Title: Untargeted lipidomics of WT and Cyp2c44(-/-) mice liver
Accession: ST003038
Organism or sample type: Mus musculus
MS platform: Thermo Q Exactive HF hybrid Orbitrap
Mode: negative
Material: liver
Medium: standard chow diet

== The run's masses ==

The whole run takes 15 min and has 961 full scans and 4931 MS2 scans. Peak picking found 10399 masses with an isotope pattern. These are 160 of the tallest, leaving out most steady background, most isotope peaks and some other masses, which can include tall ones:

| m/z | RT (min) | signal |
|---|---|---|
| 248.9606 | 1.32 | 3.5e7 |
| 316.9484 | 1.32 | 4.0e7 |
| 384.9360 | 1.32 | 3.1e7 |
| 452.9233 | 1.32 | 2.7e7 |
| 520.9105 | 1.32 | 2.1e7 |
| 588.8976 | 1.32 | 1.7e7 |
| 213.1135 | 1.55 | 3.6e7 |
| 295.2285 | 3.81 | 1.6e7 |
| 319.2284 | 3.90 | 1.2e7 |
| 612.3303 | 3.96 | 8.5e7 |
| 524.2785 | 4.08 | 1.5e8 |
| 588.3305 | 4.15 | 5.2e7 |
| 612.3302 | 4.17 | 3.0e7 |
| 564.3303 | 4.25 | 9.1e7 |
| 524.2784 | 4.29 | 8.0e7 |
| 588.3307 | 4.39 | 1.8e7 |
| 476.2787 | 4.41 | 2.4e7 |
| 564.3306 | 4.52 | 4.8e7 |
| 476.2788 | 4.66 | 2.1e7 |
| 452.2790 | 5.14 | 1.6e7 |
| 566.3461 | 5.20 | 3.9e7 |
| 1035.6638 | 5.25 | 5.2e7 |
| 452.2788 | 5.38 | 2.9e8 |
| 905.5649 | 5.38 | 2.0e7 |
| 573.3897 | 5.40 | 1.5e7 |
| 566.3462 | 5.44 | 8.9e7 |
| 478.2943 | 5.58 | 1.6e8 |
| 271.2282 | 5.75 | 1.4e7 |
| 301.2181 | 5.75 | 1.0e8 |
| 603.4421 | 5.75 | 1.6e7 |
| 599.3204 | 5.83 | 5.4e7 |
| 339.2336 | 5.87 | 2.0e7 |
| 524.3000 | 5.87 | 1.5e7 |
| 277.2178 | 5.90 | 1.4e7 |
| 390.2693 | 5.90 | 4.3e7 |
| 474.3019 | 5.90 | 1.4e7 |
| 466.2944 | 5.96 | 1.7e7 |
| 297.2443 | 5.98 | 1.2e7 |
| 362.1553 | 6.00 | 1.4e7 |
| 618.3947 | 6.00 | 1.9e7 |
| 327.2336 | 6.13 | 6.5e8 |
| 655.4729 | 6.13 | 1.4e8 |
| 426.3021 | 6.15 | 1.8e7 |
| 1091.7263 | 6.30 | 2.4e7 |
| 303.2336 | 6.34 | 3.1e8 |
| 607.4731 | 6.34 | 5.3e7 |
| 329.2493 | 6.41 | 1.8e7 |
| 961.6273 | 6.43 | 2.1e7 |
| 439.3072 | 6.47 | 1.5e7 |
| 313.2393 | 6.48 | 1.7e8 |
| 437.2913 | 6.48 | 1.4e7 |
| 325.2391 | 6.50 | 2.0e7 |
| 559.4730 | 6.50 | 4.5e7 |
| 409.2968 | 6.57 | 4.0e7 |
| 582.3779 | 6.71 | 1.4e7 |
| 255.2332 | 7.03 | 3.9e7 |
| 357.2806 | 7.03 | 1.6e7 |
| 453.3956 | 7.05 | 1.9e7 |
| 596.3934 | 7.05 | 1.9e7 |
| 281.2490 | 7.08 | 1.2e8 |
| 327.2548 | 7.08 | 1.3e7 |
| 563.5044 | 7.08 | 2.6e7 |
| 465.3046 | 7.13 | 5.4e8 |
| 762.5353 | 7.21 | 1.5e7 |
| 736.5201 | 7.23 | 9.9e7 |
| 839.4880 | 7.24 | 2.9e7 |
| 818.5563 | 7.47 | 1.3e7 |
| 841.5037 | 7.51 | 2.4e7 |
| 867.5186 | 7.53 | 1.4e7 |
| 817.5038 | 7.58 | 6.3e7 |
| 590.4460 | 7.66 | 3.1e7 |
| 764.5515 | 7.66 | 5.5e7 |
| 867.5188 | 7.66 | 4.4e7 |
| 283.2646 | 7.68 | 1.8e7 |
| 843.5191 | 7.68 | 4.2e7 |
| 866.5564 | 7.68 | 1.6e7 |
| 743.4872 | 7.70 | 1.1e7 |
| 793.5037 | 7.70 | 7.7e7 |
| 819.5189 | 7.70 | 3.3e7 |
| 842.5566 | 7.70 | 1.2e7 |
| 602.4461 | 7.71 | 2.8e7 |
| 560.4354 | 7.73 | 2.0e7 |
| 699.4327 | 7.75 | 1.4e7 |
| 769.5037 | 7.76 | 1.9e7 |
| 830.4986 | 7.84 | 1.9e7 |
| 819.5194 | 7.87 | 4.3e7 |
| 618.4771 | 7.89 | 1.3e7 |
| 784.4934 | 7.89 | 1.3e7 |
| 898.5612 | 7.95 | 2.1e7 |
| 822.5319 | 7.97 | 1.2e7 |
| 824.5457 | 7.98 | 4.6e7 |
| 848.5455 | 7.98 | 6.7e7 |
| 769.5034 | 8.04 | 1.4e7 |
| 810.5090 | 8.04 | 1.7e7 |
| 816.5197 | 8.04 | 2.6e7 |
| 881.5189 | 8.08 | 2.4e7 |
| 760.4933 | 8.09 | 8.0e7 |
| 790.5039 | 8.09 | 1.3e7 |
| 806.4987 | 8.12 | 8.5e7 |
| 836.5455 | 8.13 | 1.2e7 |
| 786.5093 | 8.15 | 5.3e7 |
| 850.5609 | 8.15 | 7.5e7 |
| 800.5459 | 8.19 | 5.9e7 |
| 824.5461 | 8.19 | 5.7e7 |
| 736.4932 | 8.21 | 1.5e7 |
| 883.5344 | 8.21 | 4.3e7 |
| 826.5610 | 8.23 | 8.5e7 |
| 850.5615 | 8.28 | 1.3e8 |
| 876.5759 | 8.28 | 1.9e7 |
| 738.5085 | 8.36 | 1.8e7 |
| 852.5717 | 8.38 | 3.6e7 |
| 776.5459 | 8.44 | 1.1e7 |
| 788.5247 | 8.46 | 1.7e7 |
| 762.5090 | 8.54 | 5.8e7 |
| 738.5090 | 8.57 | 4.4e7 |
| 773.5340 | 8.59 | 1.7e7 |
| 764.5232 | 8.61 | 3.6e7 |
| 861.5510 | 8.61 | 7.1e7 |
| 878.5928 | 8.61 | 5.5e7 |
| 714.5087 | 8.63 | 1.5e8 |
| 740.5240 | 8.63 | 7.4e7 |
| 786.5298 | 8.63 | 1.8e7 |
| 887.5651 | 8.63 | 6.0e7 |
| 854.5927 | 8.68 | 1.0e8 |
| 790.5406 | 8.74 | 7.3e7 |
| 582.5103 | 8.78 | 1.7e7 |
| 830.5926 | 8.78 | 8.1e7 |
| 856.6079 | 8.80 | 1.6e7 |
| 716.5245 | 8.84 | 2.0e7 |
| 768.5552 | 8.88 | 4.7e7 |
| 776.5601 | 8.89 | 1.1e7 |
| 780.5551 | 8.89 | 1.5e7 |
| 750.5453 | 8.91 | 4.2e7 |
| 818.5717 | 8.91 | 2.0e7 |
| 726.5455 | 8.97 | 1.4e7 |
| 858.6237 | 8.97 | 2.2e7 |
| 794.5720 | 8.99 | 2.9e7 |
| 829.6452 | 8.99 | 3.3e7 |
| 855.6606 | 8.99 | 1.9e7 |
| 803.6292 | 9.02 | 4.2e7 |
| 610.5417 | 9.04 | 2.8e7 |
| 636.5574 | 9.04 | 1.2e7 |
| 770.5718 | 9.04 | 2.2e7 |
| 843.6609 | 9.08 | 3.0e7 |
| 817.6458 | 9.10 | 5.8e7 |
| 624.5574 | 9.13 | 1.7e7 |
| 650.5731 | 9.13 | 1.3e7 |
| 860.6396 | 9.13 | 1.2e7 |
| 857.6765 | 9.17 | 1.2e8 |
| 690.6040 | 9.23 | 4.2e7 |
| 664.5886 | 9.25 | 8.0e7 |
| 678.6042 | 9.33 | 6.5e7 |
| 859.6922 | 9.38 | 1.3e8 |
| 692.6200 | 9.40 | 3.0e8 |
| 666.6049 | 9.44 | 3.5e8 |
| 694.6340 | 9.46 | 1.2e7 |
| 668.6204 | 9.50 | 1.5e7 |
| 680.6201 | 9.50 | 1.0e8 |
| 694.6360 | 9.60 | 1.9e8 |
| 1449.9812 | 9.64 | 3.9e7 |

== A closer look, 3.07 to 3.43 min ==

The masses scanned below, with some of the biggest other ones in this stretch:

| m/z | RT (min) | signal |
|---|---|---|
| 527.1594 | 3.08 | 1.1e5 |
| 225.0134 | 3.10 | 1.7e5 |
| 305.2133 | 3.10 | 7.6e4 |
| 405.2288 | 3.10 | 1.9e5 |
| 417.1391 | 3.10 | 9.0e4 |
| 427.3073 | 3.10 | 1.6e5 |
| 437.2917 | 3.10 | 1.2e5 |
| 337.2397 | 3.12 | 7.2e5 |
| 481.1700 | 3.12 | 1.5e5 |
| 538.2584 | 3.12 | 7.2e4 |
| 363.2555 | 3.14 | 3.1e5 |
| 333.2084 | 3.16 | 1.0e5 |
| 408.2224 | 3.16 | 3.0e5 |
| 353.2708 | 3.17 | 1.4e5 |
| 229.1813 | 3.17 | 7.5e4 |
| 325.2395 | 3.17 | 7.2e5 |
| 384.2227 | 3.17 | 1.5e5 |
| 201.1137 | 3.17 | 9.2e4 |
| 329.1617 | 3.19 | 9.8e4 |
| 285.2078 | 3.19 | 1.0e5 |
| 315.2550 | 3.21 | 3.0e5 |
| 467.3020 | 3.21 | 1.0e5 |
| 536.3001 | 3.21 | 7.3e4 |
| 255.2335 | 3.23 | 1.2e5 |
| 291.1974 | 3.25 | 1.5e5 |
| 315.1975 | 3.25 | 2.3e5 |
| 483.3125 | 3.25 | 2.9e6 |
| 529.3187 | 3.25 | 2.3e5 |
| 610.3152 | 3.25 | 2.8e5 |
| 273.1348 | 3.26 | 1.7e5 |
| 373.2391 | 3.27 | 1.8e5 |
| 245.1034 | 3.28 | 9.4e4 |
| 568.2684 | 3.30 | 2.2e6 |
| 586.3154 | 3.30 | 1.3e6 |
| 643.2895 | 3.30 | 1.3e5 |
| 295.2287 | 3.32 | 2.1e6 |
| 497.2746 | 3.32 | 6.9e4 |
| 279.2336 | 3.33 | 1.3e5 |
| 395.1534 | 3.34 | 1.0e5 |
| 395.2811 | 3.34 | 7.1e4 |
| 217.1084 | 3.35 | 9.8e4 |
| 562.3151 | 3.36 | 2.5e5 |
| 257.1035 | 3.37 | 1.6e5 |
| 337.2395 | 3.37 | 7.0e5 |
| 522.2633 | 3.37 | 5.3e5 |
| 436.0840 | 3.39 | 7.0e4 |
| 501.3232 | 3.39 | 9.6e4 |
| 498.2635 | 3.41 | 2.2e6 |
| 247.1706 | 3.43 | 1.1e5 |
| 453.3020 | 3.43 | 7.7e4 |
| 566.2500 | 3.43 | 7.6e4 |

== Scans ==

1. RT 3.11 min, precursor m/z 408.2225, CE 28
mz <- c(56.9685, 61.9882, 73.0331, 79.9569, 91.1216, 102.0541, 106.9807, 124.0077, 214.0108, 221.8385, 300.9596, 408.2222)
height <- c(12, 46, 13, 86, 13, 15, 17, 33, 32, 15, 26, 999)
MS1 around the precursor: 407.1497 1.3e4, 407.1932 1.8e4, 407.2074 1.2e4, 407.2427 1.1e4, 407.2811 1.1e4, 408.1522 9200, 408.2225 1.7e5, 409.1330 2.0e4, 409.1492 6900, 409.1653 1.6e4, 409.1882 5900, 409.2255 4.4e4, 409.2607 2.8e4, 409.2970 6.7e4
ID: Candidate ion formulas, none certain: C22H34NO4S-, score 0.08.

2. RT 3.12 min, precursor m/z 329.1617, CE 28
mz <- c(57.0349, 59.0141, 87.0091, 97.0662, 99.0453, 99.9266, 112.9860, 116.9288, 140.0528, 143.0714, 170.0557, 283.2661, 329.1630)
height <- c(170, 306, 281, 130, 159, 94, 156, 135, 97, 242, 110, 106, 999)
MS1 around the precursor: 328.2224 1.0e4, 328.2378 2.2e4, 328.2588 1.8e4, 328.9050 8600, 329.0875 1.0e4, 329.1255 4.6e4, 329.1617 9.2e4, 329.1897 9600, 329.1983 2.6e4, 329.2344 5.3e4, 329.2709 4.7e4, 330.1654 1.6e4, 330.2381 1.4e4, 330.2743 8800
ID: Ion formula probably C16H25O7-. This spectrum alone may not be enough to confirm it. Confidence 0.64. The spectrum may be mixed.
Assigned peaks:
  329.1630 C16H25O7- (precursor)
  143.0714 C7H11O3-
  99.0453 C5H7O2-
  97.0662 C6H9O-
  87.0091 C3H3O3-
  59.0141 C2H3O2-
  57.0349 C3H5O-

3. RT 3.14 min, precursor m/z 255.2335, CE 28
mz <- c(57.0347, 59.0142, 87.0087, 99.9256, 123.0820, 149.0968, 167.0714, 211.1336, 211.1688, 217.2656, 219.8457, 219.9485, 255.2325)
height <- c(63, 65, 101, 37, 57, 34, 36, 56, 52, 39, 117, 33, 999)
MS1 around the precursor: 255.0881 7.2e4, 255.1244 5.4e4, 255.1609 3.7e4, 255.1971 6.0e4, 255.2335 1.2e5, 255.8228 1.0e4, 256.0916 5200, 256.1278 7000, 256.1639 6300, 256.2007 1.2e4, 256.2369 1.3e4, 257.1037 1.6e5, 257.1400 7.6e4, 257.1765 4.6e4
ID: C16H31O2-; most likely C16H32O2 as [M-H]-. No structure assigned. The spectrum may be mixed.

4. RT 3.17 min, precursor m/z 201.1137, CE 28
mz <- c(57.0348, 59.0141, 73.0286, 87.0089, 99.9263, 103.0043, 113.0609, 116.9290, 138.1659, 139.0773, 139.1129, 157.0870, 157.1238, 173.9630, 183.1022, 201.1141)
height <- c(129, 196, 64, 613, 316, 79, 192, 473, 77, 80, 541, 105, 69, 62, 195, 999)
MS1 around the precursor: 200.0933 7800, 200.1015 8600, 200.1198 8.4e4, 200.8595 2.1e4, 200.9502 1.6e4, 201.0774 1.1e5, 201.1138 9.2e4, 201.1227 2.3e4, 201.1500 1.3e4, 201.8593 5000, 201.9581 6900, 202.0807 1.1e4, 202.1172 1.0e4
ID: Composition C10H17O4-; not identified further. Confidence 1.00.
Assigned peaks:
  201.1141 C10H17O4- (precursor)
  183.1022 C10H15O3-
  157.1238 C9H17O2-
  157.0870 C8H13O3-
  139.1129 C9H15O-
  139.0773 C8H11O2-
  113.0609 C6H9O2-
  103.0043 C3H3O4-
  87.0089 C3H3O3-
  73.0286 C3H5O2-
  59.0141 C2H3O2-
  57.0348 C3H5O-

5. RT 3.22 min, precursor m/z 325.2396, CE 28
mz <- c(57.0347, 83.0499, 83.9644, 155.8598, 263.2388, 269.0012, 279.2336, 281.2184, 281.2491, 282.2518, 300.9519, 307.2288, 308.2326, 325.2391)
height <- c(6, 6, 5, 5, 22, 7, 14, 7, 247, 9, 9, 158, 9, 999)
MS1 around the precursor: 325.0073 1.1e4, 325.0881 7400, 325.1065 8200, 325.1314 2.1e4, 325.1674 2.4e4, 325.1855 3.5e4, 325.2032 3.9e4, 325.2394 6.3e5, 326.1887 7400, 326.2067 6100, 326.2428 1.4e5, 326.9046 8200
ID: Composition C19H33O4-; not identified further. Confidence 0.99.
Assigned peaks:
  325.2391 C19H33O4- (precursor)
  307.2288 C19H31O3-
  281.2491 C18H33O2-
  279.2336 C18H31O2-
  263.2388 C18H31O-

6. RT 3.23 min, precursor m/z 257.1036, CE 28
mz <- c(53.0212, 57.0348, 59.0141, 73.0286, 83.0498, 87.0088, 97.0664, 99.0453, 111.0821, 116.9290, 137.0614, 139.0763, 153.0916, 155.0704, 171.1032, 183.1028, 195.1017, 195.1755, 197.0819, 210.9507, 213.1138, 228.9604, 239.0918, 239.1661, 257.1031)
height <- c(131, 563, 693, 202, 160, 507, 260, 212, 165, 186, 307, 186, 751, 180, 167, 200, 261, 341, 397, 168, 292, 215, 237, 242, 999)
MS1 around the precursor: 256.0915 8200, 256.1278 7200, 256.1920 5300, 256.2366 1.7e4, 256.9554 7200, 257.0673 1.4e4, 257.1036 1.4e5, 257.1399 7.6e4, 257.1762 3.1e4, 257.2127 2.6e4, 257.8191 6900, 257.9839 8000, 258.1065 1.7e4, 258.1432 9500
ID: Composition C12H17O6-; not identified further. Confidence 0.99.
Assigned peaks:
  257.1031 C12H17O6- (precursor)
  213.1138 C11H17O4-
  197.0819 C10H13O4-
  183.1028 C10H15O3-
  171.1032 C9H15O3-
  153.0916 C9H13O2-
  139.0763 C8H11O2-
  137.0614 C8H9O2-
  111.0821 C7H11O-
  99.0453 C5H7O2-
  97.0664 C6H9O-
  87.0088 C3H3O3-
  83.0498 C5H7O-
  73.0286 C3H5O2-
  59.0141 C2H3O2-
  57.0348 C3H5O-

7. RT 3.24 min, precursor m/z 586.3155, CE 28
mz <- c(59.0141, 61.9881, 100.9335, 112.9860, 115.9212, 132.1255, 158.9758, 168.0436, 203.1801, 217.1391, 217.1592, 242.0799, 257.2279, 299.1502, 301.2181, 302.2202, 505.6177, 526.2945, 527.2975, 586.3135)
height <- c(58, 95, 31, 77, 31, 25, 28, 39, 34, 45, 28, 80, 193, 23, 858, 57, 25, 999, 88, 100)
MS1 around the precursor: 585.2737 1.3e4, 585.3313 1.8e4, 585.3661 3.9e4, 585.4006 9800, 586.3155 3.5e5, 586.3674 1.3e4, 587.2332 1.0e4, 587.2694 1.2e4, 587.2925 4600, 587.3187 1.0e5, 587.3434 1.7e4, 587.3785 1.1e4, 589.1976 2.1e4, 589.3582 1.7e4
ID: Lipid: LPC 20:5 (C28H48NO7P, [M+HCOO]-). Double-bond position and branching are not determined.
Assigned peaks:
  586.3135 C29H49NO9P- (precursor)
  526.2945 C27H45NO7P-
  301.2181 C20H29O2-
  257.2279 C19H29-
  242.0799 C7H17NO6P-
  59.0141 C2H3O2-

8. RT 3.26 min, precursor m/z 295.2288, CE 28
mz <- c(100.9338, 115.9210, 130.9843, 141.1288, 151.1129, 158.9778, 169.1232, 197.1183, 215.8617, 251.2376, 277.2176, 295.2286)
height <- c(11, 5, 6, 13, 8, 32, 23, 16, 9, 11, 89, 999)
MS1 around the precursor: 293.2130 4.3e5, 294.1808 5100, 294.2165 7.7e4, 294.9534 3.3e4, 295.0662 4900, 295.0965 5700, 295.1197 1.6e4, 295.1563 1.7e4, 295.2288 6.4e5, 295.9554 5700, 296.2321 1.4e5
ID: Composition C18H31O3-; not identified further. Confidence 1.00. Likely class: Fatty Acyls.
Assigned peaks:
  295.2286 C18H31O3- (precursor)
  277.2176 C18H29O2-
  251.2376 C17H31O-
  197.1183 C11H17O3-
  169.1232 C10H17O2-
  151.1129 C10H15O-
  141.1288 C9H17O-

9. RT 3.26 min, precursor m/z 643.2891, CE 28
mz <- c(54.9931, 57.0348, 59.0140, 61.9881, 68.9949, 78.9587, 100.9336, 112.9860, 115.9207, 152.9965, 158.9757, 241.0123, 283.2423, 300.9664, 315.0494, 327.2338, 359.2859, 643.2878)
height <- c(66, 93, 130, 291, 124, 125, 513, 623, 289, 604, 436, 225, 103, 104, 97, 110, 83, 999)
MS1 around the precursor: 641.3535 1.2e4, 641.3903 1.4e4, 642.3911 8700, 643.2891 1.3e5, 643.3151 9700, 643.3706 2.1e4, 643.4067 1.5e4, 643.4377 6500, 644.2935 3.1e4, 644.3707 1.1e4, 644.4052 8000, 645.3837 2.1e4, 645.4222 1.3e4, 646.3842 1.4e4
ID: Fragments are those of a lysophosphatidylinositol. Mass fits LPI 22:6, C31H49O12P, as [M-H]-.
Assigned peaks:
  643.2878 C31H48O12P- (precursor)
  327.2338 C22H31O2-
  315.0494 C9H16O10P-
  241.0123 C6H10O8P-
  152.9965 C3H6O5P-
  78.9587 O3P-
  59.0140 C2H3O2-
  57.0348 C3H5O-

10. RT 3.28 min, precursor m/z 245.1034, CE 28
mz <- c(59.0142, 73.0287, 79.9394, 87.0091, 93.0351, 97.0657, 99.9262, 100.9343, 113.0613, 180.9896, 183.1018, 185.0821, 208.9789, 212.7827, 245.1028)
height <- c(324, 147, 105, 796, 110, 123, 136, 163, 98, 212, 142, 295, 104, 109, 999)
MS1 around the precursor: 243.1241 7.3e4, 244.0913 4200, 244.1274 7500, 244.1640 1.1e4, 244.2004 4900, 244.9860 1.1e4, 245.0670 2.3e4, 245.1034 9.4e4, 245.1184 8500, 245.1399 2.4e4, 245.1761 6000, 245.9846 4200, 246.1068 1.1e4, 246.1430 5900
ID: Composition C11H17O6-; not identified further. Confidence 1.00.
Assigned peaks:
  245.1028 C11H17O6- (precursor)
  185.0821 C9H13O4-
  113.0613 C6H9O2-
  97.0657 C6H9O-
  93.0351 C6H5O-
  87.0091 C3H3O3-
  73.0287 C3H5O2-
  59.0142 C2H3O2-

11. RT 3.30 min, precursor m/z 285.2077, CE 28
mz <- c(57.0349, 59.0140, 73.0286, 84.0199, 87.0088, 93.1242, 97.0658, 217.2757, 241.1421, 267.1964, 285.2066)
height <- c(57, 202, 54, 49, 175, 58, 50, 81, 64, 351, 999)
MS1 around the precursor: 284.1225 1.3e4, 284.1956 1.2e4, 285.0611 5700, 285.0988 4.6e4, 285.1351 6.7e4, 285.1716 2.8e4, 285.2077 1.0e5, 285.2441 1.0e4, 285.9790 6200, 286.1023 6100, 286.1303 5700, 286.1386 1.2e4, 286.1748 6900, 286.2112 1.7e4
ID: Composition C16H29O4-; not identified further. Confidence 1.00.
Assigned peaks:
  285.2066 C16H29O4- (precursor)
  267.1964 C16H27O3-
  97.0658 C6H9O-
  87.0088 C3H3O3-
  59.0140 C2H3O2-
  57.0349 C3H5O-

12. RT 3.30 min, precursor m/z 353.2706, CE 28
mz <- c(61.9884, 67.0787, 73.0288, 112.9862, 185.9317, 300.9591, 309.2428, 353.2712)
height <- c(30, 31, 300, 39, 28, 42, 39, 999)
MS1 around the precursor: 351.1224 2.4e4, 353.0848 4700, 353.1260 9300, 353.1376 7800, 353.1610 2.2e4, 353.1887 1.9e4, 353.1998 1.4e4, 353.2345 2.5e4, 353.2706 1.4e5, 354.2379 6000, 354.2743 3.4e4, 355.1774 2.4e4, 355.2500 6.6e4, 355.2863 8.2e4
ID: Composition C21H37O4-; not identified further. Confidence 0.93.
Assigned peaks:
  353.2712 C21H37O4- (precursor)
  309.2428 C19H33O3-
  73.0288 C3H5O2-

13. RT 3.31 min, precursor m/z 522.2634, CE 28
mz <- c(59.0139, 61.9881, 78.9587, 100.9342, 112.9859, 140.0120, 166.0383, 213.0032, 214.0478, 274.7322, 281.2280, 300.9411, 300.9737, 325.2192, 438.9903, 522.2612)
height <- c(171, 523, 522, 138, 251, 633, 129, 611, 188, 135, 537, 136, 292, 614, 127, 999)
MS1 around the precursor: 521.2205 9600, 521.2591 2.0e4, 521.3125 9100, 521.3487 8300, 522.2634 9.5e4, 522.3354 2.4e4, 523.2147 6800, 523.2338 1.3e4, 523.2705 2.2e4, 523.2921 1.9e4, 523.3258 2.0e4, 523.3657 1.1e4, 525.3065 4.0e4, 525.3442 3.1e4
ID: Composition C27H41NO7P-; not identified further. Confidence 0.97. Likely class: Glycerophospholipids.
Assigned peaks:
  522.2612 C27H41NO7P- (precursor)
  281.2280 C21H29-
  140.0120 C2H7NO4P-
  78.9587 O3P-
  59.0139 C2H3O2-

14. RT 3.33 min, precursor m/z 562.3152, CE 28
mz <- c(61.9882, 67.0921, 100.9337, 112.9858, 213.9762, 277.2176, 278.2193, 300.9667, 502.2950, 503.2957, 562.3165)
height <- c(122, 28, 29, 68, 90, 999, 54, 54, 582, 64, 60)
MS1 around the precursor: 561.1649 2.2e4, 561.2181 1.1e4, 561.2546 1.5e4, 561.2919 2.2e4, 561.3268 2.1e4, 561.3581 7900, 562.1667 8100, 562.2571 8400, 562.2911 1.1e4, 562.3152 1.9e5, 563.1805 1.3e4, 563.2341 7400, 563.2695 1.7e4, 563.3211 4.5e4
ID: Level 3: LPC 18:3 | C26H48NO7P | [M+HCOO]-.
Assigned peaks:
  562.3165 C27H49NO9P- (precursor)
  502.2950 C25H45NO7P-
  277.2176 C18H29O2-
  213.9762 C3H5NO8P-

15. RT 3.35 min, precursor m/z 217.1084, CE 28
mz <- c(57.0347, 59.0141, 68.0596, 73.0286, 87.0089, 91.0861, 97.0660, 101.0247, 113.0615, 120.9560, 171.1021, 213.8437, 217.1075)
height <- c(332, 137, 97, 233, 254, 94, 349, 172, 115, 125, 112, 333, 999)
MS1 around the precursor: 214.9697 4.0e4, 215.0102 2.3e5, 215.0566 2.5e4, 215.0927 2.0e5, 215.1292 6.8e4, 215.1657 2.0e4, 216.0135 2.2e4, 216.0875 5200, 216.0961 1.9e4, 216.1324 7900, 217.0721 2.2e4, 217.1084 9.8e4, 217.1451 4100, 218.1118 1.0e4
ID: Composition C10H17O5-; not identified further. Confidence 0.99.
Assigned peaks:
  217.1075 C10H17O5- (precursor)
  171.1021 C9H15O3-
  113.0615 C6H9O2-
  101.0247 C4H5O3-
  97.0660 C6H9O-
  87.0089 C3H3O3-
  59.0141 C2H3O2-
  57.0347 C3H5O-

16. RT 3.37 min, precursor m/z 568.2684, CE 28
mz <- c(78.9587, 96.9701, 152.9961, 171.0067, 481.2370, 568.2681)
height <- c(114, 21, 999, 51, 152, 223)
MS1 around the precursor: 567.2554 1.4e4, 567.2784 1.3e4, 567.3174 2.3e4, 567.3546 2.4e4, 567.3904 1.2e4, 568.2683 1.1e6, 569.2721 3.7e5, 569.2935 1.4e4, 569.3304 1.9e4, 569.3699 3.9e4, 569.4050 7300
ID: Composition C28H43NO9P-; not identified further. Confidence 1.00. Likely class: Glycerophospholipids.
Assigned peaks:
  568.2681 C28H43NO9P- (precursor)
  481.2370 C25H38O7P-
  171.0067 C3H8O6P-
  152.9961 C3H6O5P-
  78.9587 O3P-

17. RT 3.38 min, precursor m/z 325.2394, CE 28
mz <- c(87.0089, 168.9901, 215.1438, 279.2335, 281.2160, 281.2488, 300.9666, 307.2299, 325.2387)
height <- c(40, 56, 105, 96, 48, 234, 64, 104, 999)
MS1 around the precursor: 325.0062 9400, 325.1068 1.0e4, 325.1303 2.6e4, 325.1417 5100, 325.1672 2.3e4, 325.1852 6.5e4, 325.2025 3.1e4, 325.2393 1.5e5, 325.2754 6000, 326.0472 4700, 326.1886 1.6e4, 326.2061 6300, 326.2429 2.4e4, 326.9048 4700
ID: Composition C19H33O4-; not identified further. The spectrum may be mixed.

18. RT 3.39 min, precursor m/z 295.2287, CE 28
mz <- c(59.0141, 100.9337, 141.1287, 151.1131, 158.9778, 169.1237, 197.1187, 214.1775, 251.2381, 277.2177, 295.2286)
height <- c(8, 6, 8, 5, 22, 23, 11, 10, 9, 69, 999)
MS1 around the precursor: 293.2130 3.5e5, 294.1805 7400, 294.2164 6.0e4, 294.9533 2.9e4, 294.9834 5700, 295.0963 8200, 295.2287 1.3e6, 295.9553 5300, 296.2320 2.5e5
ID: Composition C18H31O3-; not identified further. Confidence 1.00. Likely class: Fatty Acyls.
Assigned peaks:
  295.2286 C18H31O3- (precursor)
  277.2177 C18H29O2-
  251.2381 C17H31O-
  197.1187 C11H17O3-
  169.1237 C10H17O2-
  151.1131 C10H15O-
  141.1287 C9H17O-
  59.0141 C2H3O2-

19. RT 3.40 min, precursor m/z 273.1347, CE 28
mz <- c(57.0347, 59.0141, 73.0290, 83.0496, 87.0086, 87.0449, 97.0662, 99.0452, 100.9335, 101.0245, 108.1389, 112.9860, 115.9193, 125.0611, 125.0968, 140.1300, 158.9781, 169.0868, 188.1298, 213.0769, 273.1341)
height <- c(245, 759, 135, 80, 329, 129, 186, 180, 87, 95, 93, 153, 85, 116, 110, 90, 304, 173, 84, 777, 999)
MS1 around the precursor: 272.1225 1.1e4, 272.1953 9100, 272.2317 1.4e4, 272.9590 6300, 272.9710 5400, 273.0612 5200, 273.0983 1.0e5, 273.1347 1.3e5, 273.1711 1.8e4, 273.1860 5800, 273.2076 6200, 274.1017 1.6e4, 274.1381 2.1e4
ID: Ion formula probably C13H21O6-. Confidence 0.51. The spectrum may be mixed.
Assigned peaks:
  273.1341 C13H21O6- (precursor)
  213.0769 C10H13O5-
  169.0868 C9H13O3-
  125.0968 C8H13O-
  125.0611 C7H9O2-
  101.0245 C4H5O3-
  99.0452 C5H7O2-
  97.0662 C6H9O-
  87.0449 C4H7O2-
  87.0086 C3H3O3-
  83.0496 C5H7O-
  73.0290 C3H5O2-
  59.0141 C2H3O2-
  57.0347 C3H5O-

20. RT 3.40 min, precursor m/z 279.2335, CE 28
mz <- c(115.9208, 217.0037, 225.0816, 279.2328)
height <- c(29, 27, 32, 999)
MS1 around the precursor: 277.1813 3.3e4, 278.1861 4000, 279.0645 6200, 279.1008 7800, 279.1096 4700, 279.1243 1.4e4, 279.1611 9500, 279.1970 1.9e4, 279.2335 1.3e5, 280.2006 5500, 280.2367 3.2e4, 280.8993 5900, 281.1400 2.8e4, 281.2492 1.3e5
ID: Ion formula probably C18H31O2-.

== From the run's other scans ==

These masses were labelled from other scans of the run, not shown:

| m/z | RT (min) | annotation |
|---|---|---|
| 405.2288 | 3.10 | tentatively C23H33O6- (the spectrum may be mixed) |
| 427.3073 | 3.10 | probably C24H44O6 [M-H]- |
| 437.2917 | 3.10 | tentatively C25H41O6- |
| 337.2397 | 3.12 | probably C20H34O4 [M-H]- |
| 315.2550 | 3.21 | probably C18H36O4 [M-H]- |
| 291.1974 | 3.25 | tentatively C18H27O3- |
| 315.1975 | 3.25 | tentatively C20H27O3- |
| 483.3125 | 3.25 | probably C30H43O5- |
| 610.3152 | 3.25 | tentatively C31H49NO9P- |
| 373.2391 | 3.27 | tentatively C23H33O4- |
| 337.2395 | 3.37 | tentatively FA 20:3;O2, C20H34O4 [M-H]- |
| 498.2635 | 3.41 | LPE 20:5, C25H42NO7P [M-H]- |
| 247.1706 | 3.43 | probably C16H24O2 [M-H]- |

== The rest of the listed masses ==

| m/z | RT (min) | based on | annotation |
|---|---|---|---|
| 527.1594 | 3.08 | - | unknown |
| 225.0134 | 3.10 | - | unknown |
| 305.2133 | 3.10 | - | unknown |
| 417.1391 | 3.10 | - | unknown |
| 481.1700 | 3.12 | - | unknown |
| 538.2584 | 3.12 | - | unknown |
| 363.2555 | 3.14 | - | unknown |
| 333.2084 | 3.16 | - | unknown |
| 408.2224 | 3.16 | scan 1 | unknown |
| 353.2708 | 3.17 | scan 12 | C21H37O4- |
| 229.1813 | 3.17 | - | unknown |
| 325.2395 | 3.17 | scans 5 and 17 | C19H33O4- |
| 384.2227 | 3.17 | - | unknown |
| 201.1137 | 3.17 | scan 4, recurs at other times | C10H17O4- (perhaps background, or a peak's tail) |
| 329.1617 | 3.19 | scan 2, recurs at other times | tentatively C16H25O7- (the spectrum may be mixed) (perhaps background, or a peak's tail) |
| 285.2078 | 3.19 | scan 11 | C16H29O4- |
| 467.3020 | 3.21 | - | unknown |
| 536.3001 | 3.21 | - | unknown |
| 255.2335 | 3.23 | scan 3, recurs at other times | probably C16H32O2 [M-H]- (the spectrum may be mixed) (perhaps background, or a peak's tail) |
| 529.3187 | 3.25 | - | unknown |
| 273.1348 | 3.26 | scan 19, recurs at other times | tentatively C13H21O6- (the spectrum may be mixed) (perhaps background, or a peak's tail) |
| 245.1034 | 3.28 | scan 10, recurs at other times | C11H17O6- (perhaps background, or a peak's tail) |
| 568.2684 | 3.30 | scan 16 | C28H43NO9P- |
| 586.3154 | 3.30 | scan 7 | LPC 20:5, C28H48NO7P [M+HCOO]- |
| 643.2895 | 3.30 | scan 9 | LPI 22:6, C31H49O12P [M-H]- |
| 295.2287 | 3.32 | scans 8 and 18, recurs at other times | C18H31O3- (perhaps background, or a peak's tail) |
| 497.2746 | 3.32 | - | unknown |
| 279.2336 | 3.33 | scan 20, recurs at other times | tentatively C18H31O2- (perhaps background, or a peak's tail) |
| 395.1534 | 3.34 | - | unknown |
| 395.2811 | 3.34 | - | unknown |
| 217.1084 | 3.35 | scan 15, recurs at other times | C10H17O5- (perhaps background, or a peak's tail) |
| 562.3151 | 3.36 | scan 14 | LPC 18:3, C26H48NO7P [M+HCOO]- |
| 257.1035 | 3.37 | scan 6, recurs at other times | C12H17O6- (perhaps background, or a peak's tail) |
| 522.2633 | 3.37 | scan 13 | C27H41NO7P- |
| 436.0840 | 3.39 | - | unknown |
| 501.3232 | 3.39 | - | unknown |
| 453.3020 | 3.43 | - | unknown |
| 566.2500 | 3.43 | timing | probably [M-H+HCOONa]- of the molecule that gives 498.2635 (LPE 20:5) |

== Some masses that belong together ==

- At 3.41 min, 2 masses probably come from one molecule, LPE 20:5 (C25H42NO7P): 498.2635 [M-H]- and 566.2500 [M-H+HCOONa]-.